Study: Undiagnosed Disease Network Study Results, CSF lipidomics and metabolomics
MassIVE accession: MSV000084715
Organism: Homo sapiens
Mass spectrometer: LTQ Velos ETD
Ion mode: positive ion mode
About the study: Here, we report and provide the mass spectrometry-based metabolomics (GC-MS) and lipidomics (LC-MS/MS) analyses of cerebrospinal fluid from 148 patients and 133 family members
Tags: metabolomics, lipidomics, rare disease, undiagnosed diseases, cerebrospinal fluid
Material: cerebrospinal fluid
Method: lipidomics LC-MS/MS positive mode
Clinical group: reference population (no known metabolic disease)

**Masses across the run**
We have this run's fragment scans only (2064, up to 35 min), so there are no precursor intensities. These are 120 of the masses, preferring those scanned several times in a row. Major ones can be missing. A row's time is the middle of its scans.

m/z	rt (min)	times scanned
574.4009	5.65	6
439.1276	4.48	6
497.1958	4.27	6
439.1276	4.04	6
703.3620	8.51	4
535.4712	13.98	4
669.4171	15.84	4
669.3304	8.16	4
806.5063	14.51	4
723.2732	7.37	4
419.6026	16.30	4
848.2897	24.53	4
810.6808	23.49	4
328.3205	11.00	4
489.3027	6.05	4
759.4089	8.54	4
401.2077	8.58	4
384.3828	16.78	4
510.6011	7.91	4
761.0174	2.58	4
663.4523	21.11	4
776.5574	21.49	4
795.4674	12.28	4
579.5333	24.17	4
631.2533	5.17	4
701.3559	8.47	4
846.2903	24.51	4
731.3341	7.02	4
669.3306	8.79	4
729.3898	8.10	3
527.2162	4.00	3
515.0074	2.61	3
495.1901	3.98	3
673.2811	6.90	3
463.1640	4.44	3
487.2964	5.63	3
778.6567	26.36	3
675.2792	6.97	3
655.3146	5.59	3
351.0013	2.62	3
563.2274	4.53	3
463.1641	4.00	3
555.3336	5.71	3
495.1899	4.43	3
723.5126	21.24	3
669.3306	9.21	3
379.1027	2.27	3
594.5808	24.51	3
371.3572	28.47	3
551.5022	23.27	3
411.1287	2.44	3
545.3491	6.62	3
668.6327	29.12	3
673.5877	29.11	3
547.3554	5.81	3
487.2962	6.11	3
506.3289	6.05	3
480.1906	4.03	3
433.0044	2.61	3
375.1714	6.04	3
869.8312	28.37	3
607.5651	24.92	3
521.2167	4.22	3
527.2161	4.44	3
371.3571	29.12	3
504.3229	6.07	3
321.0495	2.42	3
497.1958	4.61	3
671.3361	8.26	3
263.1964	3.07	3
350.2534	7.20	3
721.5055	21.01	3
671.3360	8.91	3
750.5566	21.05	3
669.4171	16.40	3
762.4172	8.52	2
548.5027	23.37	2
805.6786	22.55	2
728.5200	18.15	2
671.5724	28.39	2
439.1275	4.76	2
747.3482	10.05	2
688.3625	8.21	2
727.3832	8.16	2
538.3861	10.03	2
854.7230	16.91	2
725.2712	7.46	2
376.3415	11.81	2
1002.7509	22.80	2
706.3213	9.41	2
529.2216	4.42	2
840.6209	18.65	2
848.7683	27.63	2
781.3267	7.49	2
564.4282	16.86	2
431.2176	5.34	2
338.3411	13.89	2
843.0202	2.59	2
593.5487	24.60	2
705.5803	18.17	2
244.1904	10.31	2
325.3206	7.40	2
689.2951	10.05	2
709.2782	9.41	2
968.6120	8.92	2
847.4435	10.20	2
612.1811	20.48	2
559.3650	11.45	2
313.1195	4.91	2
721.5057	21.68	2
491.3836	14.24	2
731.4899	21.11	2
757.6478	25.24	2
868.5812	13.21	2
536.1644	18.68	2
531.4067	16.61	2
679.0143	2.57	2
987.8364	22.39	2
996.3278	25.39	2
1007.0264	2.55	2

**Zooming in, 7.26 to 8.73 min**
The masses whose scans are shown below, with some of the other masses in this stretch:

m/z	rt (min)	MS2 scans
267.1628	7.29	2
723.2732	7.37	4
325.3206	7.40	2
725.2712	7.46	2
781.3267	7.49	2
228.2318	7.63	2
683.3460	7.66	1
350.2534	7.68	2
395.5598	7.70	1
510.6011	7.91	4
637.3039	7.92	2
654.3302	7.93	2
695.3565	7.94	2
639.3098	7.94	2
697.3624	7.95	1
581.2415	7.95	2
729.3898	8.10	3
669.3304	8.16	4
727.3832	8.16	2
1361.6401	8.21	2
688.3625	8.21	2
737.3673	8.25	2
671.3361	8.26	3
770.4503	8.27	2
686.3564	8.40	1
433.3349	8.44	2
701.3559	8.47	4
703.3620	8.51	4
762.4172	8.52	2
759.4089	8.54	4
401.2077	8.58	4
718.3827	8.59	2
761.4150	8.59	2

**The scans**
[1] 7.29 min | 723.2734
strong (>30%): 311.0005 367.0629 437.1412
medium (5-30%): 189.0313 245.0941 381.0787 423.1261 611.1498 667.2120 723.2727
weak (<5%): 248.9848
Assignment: Losses from the precursor: C4H8 to 667.2120. Candidate ion formulas, none certain: C40H44NaO11+ 0.23. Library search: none.

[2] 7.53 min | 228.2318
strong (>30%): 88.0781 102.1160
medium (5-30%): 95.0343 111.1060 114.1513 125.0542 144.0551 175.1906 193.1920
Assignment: Tentative composition C14H30NO+. Some main peaks are unassigned, so the spectrum may be mixed.

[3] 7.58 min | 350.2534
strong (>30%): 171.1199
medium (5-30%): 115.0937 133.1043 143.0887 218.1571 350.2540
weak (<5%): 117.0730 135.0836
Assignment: Candidate ion formulas, none certain: C18H40NOS2+ 0.16. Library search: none.

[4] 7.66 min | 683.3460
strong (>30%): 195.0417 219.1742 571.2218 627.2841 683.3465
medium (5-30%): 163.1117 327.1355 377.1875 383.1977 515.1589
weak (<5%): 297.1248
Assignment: Losses from the precursor: C4H8 to 627.2841. Small ions: 163.1117 C11H15O+. No formula scored well. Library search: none.

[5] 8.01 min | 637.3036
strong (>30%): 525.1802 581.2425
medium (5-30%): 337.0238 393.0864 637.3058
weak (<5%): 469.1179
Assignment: Tentative composition C33H51O8P2+. This ion alone may not settle the call. Estimated probability 0.69.
Peak formulas, by exact mass: m/z 337.0238 C11H15O8P2+; m/z 393.0864 C15H23O8P2+; m/z 469.1179 C21H27O8P2+; m/z 525.1802 C25H35O8P2+; m/z 581.2425 C29H43O8P2+; m/z 637.3058 C33H51O8P2+ precursor

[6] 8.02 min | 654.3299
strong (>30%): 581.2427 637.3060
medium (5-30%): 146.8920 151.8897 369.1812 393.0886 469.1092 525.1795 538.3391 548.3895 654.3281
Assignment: Tentative composition C33H54NO8P2+. Estimated probability 0.58.
Peak formulas, by exact mass: m/z 369.1812 C19H30O5P+; m/z 393.0886 C18H21NO5P2+•; m/z 525.1795 C25H35O8P2+; m/z 581.2427 C29H43O8P2+; m/z 637.3060 C33H51O8P2+; m/z 654.3281 C33H54NO8P2+ precursor
Ranked candidates for C33H50O8P2 [M+NH4]+: CC(C)(C)c1ccc(OP2(=O)OCC3(CO2)COP(=O)(Oc2ccc(C(C)(C)C)cc2C(C)(C)C)OC3)c(C(C)(C)C)c1: 33%; something else: 67%

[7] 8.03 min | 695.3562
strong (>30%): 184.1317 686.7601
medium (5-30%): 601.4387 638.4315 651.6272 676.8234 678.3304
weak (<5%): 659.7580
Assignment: Tentative composition C35H57N2O8P2+. This ion alone may not settle the call.

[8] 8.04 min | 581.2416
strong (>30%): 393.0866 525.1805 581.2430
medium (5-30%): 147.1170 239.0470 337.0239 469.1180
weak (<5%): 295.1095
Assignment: Losses from the precursor: C4H8 to 525.1805. Small ions: 147.1170 C11H15+. Candidate ion formulas, none certain: C29H43O8P2+ 0.20. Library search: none.

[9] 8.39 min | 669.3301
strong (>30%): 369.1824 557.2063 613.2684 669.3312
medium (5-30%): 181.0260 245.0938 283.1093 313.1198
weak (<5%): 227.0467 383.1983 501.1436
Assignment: Losses from the precursor: C4H8 to 613.2684. Candidate ion formulas, none certain: C41H46N2NaO5+ 0.17. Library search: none.

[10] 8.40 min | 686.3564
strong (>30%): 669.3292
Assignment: Losses from the precursor: NH3 to 669.3292. Candidate ion formulas, none certain: C41H47F3N3O3+ 0.10; C42H51F2NO3P+ 0.10; C39H52F3NO4P+ 0.09. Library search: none.

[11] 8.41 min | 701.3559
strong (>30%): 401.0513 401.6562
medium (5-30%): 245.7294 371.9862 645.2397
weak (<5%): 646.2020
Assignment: Tentative composition C35H59O10P2+. A better scan would help confirm this. Some main peaks are unassigned, so the spectrum may be mixed.

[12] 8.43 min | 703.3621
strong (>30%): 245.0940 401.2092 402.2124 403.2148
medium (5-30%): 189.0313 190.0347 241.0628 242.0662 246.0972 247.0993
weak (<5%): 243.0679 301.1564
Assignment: Tentative composition C35H59O10P2+. What was isolated is the M+2 isotope of that ion. Estimated probability 0.64.

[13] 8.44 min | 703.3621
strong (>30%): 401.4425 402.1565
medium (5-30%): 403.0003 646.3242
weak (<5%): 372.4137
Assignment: Tentative composition C35H59O10P2+. What was isolated is the M+2 isotope of that ion. Estimated probability 0.66.

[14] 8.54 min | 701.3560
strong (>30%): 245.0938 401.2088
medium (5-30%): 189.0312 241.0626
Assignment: Tentative composition C35H59O10P2+. Estimated probability 0.75.
Peak formulas, by exact mass: m/z 189.0312 C7H10O4P+; m/z 241.0626 C11H14O4P+; m/z 245.0938 C11H18O4P+; m/z 401.2088 C20H34O6P+

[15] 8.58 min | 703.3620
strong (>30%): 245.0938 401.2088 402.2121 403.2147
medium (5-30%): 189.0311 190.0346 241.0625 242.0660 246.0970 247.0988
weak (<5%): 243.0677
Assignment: Tentative composition C35H59O10P2+. What was isolated is the M+2 isotope of that ion. Estimated probability 0.64.

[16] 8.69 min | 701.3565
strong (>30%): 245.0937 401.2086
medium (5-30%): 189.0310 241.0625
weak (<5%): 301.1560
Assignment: Tentative composition C35H59O10P2+. Estimated probability 0.75.
Peak formulas, by exact mass: m/z 189.0310 C7H10O4P+; m/z 241.0625 C11H14O4P+; m/z 245.0937 C11H18O4P+; m/z 401.2086 C20H34O6P+

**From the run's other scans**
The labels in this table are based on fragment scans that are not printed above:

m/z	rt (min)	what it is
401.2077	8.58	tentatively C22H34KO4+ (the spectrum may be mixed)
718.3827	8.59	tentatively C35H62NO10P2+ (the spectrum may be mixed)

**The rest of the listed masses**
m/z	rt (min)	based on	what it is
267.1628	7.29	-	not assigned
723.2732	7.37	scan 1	not assigned
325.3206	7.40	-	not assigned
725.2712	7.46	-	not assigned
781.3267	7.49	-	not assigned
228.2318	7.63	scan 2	tentatively C14H30NO+ (the spectrum may be mixed)
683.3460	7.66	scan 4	not assigned
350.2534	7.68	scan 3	not assigned
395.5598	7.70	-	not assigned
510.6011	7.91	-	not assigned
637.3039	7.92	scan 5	tentatively C33H51O8P2+
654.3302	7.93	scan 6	tentatively C33H54NO8P2+
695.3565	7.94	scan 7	tentatively C35H57N2O8P2+
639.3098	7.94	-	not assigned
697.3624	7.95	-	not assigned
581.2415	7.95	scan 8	not assigned
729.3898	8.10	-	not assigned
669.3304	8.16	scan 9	not assigned
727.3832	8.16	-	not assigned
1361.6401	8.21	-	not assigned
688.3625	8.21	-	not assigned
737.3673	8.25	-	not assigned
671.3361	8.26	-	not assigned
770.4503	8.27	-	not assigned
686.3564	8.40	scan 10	not assigned
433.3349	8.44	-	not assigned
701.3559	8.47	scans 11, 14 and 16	tentatively C35H59O10P2+ (the spectrum may be mixed)
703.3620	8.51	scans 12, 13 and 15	perhaps an isotope peak of C35H59O10P2+
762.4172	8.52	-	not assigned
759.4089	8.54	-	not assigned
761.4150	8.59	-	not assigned